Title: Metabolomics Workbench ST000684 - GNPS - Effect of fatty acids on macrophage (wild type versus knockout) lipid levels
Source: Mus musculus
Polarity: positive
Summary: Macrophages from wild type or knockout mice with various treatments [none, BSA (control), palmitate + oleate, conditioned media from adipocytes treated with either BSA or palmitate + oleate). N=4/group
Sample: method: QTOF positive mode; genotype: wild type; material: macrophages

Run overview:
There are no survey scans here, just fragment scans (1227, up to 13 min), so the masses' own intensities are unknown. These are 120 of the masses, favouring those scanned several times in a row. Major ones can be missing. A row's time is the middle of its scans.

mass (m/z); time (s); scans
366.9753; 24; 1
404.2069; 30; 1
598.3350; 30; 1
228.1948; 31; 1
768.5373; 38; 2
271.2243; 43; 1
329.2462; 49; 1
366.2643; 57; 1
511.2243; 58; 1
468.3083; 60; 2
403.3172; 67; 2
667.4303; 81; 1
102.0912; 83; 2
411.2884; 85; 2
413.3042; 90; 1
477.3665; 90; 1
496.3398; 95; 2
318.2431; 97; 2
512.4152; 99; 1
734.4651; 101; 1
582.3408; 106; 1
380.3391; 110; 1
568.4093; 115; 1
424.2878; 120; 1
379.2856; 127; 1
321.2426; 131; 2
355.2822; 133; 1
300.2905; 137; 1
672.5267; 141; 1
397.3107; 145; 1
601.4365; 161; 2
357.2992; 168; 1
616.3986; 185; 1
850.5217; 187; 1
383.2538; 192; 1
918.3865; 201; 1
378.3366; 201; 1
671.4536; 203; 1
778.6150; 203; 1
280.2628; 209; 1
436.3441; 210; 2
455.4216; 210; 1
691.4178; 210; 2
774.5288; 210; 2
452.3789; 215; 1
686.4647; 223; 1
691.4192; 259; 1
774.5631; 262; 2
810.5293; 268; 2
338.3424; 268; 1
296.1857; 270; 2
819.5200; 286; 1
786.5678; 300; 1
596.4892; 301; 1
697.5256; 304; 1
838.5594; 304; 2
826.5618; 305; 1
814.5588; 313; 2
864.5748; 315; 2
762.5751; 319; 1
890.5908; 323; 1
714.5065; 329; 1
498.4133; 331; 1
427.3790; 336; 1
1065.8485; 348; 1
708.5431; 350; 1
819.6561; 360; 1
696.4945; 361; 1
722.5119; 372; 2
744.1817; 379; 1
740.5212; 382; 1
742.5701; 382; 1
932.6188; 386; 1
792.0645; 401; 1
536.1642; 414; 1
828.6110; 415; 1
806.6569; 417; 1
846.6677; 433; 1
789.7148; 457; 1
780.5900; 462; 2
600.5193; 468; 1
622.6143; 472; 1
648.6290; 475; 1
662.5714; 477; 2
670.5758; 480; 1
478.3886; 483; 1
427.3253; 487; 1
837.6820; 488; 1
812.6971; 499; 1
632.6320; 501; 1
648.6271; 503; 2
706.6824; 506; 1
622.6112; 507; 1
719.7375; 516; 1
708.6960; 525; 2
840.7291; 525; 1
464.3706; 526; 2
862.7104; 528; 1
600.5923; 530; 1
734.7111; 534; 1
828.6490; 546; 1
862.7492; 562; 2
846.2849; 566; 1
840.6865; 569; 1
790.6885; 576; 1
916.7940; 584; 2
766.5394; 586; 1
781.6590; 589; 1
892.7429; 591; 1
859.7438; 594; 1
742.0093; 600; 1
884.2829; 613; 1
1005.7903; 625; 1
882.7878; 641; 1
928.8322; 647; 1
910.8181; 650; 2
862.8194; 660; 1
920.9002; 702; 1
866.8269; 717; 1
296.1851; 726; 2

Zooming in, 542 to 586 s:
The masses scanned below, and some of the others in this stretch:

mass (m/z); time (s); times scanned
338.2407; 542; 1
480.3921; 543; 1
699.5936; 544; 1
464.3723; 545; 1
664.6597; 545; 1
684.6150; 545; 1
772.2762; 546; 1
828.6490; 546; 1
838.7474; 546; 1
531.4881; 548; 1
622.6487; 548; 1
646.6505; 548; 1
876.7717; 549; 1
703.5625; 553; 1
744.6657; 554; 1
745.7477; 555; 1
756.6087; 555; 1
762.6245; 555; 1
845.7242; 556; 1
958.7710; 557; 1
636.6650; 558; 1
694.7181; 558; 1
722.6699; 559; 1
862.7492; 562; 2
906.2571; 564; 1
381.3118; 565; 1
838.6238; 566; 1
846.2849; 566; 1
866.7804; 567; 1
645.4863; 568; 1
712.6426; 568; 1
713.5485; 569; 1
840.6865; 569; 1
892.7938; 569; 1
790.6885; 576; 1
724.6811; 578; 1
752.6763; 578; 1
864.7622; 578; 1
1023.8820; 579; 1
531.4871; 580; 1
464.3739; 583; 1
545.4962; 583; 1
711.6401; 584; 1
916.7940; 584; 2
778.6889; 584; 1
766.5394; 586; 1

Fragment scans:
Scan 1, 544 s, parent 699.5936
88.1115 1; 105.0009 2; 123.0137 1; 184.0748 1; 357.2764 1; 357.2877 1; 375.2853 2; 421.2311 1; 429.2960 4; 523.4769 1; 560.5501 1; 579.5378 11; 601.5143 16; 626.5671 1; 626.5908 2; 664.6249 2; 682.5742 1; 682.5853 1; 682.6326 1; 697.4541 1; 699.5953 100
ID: Likely inorganic or metal-containing ion. Estimated probability 0.80.

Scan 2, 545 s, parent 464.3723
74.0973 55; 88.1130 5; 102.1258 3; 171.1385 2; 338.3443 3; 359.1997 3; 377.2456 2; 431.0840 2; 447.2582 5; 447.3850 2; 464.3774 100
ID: Fragments with one fitting formula: 88.1130 C5H14N+, 74.0973 C4H12N+. Ranked ion formulas (unconfirmed): C28H50NO4+ 0.43. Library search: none.

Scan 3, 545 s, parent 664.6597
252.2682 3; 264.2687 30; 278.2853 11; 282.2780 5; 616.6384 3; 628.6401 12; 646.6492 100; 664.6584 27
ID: Level 3: Cer 43:1;O2 | C43H85NO3 | [M+H]+. Only the total of carbons and double bonds is known.
Assigned peaks: 264.2687 = C18H34N+; 278.2853 = C19H36N+; 282.2780 = C18H36NO+; 628.6401 = C43H82NO+ (loss of 2 H2O); 646.6492 = C43H84NO2+ (loss of H2O); 664.6584 = C43H86NO3+ precursor

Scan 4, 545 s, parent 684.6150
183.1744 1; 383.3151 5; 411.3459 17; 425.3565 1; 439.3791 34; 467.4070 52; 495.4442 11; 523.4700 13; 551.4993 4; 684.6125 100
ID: [M+NH4]+ of TG 38:0, C41H78O6 (rule-based lipid annotation). Only the total of carbons and double bonds is known.
Assigned peaks: 383.3151 = C23H43O4+; 411.3459 = C25H47O4+; 439.3791 = C27H51O4+; 467.4070 = C29H55O4+; 523.4700 = C33H63O4+; 551.4993 = C35H67O4+; 684.6125 = C41H82NO6+ precursor

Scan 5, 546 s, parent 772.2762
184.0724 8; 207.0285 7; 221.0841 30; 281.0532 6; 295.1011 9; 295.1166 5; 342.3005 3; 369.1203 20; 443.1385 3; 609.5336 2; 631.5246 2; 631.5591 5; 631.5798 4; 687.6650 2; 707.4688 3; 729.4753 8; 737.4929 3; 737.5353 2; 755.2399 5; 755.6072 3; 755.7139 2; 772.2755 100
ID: Likely siloxane background ion. Estimated probability 0.95.

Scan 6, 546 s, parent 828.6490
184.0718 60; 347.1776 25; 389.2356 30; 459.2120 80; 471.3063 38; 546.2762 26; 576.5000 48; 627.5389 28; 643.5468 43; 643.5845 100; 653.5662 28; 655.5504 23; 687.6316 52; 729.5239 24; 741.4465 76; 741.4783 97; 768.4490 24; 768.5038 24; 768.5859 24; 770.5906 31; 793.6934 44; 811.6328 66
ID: Best ion formula, uncertain: C47H91NO8P+.

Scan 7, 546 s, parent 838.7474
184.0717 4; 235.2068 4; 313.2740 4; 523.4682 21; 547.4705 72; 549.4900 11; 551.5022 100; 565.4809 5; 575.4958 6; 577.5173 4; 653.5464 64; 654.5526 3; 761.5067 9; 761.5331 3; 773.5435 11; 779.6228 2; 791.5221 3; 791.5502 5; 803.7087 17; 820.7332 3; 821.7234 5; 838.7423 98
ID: Best ion formula, uncertain: C51H100NO7+.
Assigned peaks: 235.2068 = C16H27O+; 523.4682 = C33H63O4+; 549.4900 = C35H65O4+; 551.5022 = C35H67O4+; 565.4809 = C35H65O5+; 803.7087 = C51H95O6+ (loss of H2O + NH3); 821.7234 = C51H97O7+ (loss of NH3); 838.7423 = C51H100NO7+ precursor

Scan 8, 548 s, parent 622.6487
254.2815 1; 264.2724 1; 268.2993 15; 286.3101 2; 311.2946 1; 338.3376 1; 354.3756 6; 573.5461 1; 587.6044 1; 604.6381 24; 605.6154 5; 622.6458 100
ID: C41H84NO2+; most likely C41H83NO2 as [M+H]+. No structure assigned. Estimated probability 0.97.
Chance of each structure for C41H83NO2 [M+H]+: CCCCCCCCCCCCCCCCCCCCCCC(=O)NC(C)C(O)CCCCCCCCCCCCCCC (in silico), p=0.19; other, p=0.81
Assigned peaks: 268.2993 = C18H38N+; 286.3101 = C18H40NO+; 604.6381 = C41H82NO+ (loss of H2O); 622.6458 = C41H84NO2+ precursor

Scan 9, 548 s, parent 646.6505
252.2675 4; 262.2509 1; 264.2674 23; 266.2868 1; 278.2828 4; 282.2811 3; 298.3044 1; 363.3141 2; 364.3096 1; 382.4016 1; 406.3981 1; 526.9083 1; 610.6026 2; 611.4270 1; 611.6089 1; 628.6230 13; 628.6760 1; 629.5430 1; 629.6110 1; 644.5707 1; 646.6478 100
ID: Appears at about the same time as scan 3, and together they fit one molecule, C43H85NO3, as [M+H]+ there and [M+H-H2O]+ here. The ion is then C43H84NO2+.
Assigned peaks: 252.2675 = C17H34N+; 262.2509 = C18H32N+; 264.2674 = C18H34N+; 278.2828 = C19H36N+; 611.6089 = C43H79O+ (loss of H2O + NH3); 646.6478 = C43H84NO2+ precursor

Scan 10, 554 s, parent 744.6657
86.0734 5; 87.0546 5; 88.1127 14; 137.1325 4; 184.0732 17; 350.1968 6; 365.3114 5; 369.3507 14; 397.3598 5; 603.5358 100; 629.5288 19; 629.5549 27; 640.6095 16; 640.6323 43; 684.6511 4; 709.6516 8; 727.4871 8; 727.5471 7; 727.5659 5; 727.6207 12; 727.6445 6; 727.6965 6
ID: Fragments with one fitting formula: 88.1127 C5H14N+, 87.0546 C3H7N2O+. No confident formula. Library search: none.

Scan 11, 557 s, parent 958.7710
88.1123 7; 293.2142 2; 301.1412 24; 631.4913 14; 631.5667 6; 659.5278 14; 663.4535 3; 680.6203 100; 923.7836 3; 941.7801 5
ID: Best ion formula, uncertain: C56H105NNaO9+. Another ion of the same compound would help confirm this. Estimated probability 0.71.
Assigned peaks: 88.1123 = C5H14N+; 659.5278 = C41H71O6+

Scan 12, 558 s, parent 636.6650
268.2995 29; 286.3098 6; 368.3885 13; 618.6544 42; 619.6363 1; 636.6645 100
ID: [M+H]+ of C42H85NO2; a weak lead is N-[(2S,3R)-3-hydroxyoctadecan-2-yl]tetracosanamide, CCCCCCCCCCCCCCCCCCCCCCCC(=O)NC(C)C(O)CCCCCCCCCCCCCCC or something close to it. Estimated probability 0.53.
Assigned peaks: 268.2995 = C18H38N+; 286.3098 = C18H40NO+; 368.3885 = C24H50NO+; 618.6544 = C42H84NO+ (loss of H2O); 636.6645 = C42H86NO2+ precursor

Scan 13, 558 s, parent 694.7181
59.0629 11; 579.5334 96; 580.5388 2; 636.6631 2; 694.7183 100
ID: Likely inorganic or metal-containing ion. Estimated probability 0.80.

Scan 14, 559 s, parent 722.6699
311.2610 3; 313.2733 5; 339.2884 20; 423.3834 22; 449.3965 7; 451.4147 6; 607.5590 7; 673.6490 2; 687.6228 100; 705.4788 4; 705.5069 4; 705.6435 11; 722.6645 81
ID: Ion formula C45H88NO5+; adduct and structure open.

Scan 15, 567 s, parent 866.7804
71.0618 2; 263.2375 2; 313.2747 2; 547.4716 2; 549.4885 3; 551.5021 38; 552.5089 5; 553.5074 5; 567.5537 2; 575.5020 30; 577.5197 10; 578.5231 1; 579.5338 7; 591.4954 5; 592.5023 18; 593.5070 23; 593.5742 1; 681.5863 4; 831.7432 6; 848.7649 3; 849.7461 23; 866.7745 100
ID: Ion formula C53H104NO7+; adduct and structure open. A better scan would help confirm this.

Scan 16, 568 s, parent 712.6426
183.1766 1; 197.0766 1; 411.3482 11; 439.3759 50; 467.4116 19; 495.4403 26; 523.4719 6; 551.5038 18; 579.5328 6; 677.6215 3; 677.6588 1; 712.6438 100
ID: Lipid: TG 40:0 (C43H82O6, [M+NH4]+). Sum composition; the individual chains are not resolved.
Assigned peaks: 411.3482 = C25H47O4+; 439.3759 = C27H51O4+; 467.4116 = C29H55O4+; 495.4403 = C31H59O4+; 523.4719 = C33H63O4+; 551.5038 = C35H67O4+; 579.5328 = C37H71O4+; 712.6438 = C43H86NO6+ precursor

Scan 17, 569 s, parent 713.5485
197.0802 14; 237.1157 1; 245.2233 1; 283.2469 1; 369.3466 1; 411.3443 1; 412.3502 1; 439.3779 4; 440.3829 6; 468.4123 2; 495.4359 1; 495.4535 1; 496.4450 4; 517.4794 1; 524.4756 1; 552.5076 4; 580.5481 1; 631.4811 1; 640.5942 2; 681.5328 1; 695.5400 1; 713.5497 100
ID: Best ion formula, uncertain: C48H73O4+. Estimated probability 0.59.
Assigned peaks: 197.0802 = C10H13O4+; 411.3443 = C25H47O4+; 439.3779 = C27H51O4+; 495.4535 = C35H59O+; 517.4794 = C38H61+; 695.5400 = C48H71O3+ (loss of H2O); 713.5497 = C48H73O4+ precursor

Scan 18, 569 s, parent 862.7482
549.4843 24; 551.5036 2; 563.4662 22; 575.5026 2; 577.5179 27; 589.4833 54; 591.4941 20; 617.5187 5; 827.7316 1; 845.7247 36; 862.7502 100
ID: C53H100NO7+; most likely C53H96O7 as [M+NH4]+. No structure assigned. Estimated probability 0.98. Likely class: Glycerolipids.
Assigned peaks: 549.4843 = C35H65O4+; 563.4662 = C35H63O5+; 575.5026 = C37H67O4+; 577.5179 = C37H69O4+; 589.4833 = C37H65O5+; 591.4941 = C37H67O5+; 845.7247 = C53H97O7+ (loss of NH3); 862.7502 = C53H100NO7+ precursor

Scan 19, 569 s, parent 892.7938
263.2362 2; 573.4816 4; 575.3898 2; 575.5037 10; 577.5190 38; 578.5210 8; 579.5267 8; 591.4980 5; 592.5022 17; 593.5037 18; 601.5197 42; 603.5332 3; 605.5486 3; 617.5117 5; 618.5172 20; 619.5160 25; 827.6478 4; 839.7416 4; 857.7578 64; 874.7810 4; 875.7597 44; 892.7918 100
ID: Ion formula C55H106NO7+; adduct and structure open. Estimated probability 0.92.
Assigned peaks: 575.5037 = C37H67O4+; 577.5190 = C37H69O4+; 591.4980 = C37H67O5+; 592.5022 = C37H68O5+•; 593.5037 = C36H67NO5+•; 603.5332 = C39H71O4+; 605.5486 = C39H73O4+; 618.5172 = C39H70O5+•; 619.5160 = C38H69NO5+•; 857.7578 = C55H101O6+ (loss of H2O + NH3); 874.7810 = C55H104NO6+ (loss of H2O); 892.7918 = C55H106NO7+ precursor

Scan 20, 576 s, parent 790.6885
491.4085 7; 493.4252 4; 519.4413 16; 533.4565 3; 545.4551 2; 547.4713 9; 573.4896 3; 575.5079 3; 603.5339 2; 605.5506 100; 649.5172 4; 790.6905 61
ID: C49H92NO6+; most likely C49H88O6 as [M+NH4]+. No structure assigned. Estimated probability 0.96. Likely class: Glycerolipids.
Assigned peaks: 491.4085 = C31H55O4+; 519.4413 = C33H59O4+; 547.4713 = C35H63O4+; 605.5506 = C39H73O4+; 790.6905 = C49H92NO6+ precursor

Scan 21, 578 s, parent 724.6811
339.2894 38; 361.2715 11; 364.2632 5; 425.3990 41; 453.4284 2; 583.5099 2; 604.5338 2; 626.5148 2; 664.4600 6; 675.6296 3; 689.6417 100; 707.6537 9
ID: diacylglycerol; DG 18:1_24:0; C45H86O5; [M+NH4]+.
Assigned peaks: 339.2894 = C21H39O3+; 361.2715 = C23H37O3+; 425.3990 = C27H53O3+; 689.6417 = C45H85O4+ (loss of H2O + NH3); 707.6537 = C45H87O5+ (loss of NH3)

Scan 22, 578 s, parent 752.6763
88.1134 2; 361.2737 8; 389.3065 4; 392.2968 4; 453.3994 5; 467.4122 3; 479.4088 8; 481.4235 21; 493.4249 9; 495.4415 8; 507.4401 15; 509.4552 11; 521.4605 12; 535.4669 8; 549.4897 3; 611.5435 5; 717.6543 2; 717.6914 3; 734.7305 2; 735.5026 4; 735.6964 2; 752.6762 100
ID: Best ion formula, uncertain: C46H90NO6+. A better scan would help confirm this. Estimated probability 0.80.
Assigned peaks: 361.2737 = C23H37O3+; 389.3065 = C25H41O3+; 467.4122 = C29H55O4+; 479.4088 = C30H55O4+; 481.4235 = C30H57O4+; 493.4249 = C31H57O4+; 495.4415 = C31H59O4+; 507.4401 = C32H59O4+; 509.4552 = C32H61O4+; 549.4897 = C35H65O4+; 752.6762 = C46H90NO6+ precursor

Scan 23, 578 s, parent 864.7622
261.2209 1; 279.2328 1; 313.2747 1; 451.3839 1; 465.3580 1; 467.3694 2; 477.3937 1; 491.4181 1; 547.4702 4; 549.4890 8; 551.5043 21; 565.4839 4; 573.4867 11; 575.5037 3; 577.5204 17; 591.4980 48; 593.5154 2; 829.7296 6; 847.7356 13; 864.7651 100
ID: Best ion formula, uncertain: C53H102NO7+.
Assigned peaks: 547.4702 = C35H63O4+; 549.4890 = C35H65O4+; 551.5043 = C35H67O4+; 565.4839 = C35H65O5+; 575.5037 = C37H67O4+; 577.5204 = C37H69O4+; 591.4980 = C37H67O5+; 593.5154 = C37H69O5+; 829.7296 = C53H97O6+ (loss of H2O + NH3); 847.7356 = C53H99O7+ (loss of NH3); 864.7651 = C53H102NO7+ precursor

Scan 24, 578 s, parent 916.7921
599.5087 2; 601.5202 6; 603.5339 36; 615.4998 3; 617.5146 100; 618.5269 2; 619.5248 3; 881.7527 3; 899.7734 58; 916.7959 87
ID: C57H106NO7+; most likely C57H102O7 as [M+NH4]+. No structure assigned. Estimated probability 0.98. Likely class: Glycerolipids.
Assigned peaks: 601.5202 = C39H69O4+; 603.5339 = C39H71O4+; 617.5146 = C39H69O5+; 899.7734 = C57H103O7+ (loss of NH3); 916.7959 = C57H106NO7+ precursor

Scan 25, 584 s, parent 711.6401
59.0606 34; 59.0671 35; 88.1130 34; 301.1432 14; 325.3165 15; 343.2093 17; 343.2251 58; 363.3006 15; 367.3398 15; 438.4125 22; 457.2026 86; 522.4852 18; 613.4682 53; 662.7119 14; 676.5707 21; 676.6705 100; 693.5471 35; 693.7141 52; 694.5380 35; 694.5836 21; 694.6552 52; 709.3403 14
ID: Fragments with one fitting formula: 88.1130 C5H14N+, 59.0606 C2H7N2+. No confident formula. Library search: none.

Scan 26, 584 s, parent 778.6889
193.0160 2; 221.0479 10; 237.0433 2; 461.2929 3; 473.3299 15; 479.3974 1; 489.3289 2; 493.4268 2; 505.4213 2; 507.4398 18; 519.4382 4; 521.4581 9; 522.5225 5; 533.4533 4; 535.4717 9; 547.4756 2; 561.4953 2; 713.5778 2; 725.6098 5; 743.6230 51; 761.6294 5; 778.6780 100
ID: triacylglycerol; TG 45:2; C48H88O6; [M+NH4]+. Only the total of carbons and double bonds is known.
Assigned peaks: 493.4268 = C31H57O4+; 507.4398 = C32H59O4+; 519.4382 = C33H59O4+; 521.4581 = C33H61O4+; 522.5225 = C34H68NO2+; 533.4533 = C34H61O4+; 535.4717 = C34H63O4+

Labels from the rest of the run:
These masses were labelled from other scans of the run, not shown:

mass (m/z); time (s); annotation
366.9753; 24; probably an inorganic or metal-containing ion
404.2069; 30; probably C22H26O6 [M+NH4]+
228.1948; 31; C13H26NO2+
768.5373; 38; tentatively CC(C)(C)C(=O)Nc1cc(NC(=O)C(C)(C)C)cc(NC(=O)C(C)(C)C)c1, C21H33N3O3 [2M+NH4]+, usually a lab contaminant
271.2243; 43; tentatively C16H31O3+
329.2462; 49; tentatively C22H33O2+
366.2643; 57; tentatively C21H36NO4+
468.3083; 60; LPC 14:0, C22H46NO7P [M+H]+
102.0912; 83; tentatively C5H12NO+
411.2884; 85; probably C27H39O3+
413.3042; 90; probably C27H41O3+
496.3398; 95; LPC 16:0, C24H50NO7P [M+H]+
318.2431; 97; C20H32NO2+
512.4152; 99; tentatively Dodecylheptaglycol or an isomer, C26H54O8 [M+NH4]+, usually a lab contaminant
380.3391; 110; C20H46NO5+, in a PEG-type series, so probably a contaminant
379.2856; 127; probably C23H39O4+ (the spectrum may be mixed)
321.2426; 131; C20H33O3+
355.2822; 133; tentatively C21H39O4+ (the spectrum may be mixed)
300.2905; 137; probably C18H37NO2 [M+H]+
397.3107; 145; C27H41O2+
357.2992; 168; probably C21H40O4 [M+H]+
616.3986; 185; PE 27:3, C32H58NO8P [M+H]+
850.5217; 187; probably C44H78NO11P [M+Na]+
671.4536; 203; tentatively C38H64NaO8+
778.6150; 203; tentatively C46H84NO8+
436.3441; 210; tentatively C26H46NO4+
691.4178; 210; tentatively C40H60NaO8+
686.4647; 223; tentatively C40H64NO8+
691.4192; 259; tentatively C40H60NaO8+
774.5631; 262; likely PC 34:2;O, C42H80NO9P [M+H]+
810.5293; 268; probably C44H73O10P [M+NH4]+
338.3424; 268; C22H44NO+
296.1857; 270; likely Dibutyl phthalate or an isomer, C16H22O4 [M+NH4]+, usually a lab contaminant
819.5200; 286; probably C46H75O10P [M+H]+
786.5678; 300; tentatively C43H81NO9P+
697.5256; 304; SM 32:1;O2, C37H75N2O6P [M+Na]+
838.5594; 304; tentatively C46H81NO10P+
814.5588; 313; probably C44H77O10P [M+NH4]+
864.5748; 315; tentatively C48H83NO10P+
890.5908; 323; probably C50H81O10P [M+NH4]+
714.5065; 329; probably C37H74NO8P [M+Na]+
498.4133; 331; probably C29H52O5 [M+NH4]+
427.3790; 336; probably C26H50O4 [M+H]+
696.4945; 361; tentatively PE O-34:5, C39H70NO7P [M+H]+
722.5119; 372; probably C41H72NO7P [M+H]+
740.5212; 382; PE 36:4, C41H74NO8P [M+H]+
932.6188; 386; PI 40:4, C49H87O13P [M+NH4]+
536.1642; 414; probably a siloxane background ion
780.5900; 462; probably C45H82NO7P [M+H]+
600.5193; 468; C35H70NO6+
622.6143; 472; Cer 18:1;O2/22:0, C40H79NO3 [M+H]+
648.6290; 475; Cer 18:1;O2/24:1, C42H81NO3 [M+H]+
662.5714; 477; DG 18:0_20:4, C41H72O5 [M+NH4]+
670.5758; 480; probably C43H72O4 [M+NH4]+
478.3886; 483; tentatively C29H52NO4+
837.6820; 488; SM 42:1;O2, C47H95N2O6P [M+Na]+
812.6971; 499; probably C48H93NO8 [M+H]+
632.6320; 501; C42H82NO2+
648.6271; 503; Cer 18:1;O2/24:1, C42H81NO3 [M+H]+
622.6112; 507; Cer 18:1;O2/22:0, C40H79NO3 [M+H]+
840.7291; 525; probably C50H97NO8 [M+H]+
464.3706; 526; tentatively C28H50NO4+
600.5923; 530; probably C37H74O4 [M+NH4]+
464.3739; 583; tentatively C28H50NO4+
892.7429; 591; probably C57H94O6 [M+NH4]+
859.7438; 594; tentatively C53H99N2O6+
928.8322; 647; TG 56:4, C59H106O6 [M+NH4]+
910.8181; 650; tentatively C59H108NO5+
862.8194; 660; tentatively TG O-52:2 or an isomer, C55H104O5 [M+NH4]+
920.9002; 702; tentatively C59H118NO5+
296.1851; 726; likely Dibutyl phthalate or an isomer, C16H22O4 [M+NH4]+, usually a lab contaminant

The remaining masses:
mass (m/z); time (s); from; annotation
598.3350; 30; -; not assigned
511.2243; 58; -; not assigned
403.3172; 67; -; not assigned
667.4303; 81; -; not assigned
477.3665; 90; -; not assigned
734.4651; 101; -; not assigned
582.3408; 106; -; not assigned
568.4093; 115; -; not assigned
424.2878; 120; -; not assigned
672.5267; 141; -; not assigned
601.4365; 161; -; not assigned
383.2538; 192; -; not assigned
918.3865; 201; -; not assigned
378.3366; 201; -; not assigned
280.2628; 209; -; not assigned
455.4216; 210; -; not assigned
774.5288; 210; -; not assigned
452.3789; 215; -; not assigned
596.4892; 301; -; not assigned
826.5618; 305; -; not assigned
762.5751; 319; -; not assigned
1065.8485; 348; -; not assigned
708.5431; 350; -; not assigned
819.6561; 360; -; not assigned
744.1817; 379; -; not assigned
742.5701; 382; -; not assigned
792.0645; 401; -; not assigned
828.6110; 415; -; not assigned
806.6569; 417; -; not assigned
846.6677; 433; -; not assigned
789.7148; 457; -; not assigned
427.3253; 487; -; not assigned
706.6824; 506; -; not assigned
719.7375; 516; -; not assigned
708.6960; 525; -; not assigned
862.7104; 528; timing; probably [M+Na]+ of the molecule that gives 840.7291 (C50H97NO8)
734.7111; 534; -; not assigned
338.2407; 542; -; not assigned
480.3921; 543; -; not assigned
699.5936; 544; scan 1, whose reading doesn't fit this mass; not assigned
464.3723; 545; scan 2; not assigned
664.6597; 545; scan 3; Cer 43:1;O2, C43H85NO3 [M+H]+
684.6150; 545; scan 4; TG 38:0, C41H78O6 [M+NH4]+
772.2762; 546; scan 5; probably a siloxane background ion
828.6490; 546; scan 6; tentatively C47H91NO8P+
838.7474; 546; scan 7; tentatively C51H100NO7+
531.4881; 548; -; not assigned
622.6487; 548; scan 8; probably C41H83NO2 [M+H]+
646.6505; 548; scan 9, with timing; probably [M+H-H2O]+ of the molecule that gives 664.6597 (Cer 43:1;O2)
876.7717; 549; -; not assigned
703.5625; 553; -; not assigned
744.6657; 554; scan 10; not assigned
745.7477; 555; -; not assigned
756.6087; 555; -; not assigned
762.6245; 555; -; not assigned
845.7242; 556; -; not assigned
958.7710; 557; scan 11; tentatively C56H105NNaO9+
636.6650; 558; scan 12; tentatively N-[(2S,3R)-3-hydroxyoctadecan-2-yl]tetracosanamide or an isomer, C42H85NO2 [M+H]+
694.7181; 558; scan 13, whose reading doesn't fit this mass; not assigned
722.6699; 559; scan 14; probably C45H88NO5+
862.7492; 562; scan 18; probably C53H96O7 [M+NH4]+
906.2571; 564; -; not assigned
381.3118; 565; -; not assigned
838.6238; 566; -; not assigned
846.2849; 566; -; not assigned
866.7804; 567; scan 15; probably C53H104NO7+
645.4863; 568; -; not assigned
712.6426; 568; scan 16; TG 40:0, C43H82O6 [M+NH4]+
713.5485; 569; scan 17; tentatively C48H73O4+
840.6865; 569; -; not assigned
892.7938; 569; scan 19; C55H106NO7+
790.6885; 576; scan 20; probably C49H88O6 [M+NH4]+
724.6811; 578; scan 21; DG 18:1_24:0, C45H86O5 [M+NH4]+
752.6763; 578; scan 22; tentatively C46H90NO6+
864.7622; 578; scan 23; tentatively C53H102NO7+
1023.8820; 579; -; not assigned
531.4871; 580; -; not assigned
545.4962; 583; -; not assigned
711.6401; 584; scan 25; not assigned
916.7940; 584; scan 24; probably C57H102O7 [M+NH4]+
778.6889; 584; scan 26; TG 45:2, C48H88O6 [M+NH4]+
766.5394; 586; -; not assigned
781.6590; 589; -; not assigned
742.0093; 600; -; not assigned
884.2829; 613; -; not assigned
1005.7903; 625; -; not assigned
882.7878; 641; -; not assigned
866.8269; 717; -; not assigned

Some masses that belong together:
- At 525 s, 2 masses probably come from one molecule, C50H97NO8: 840.7291 [M+H]+ and 862.7104 [M+Na]+.
- At 545 s, 2 masses probably come from one molecule, Cer 43:1;O2 (C43H85NO3): 664.6597 [M+H]+ and 646.6505 [M+H-H2O]+.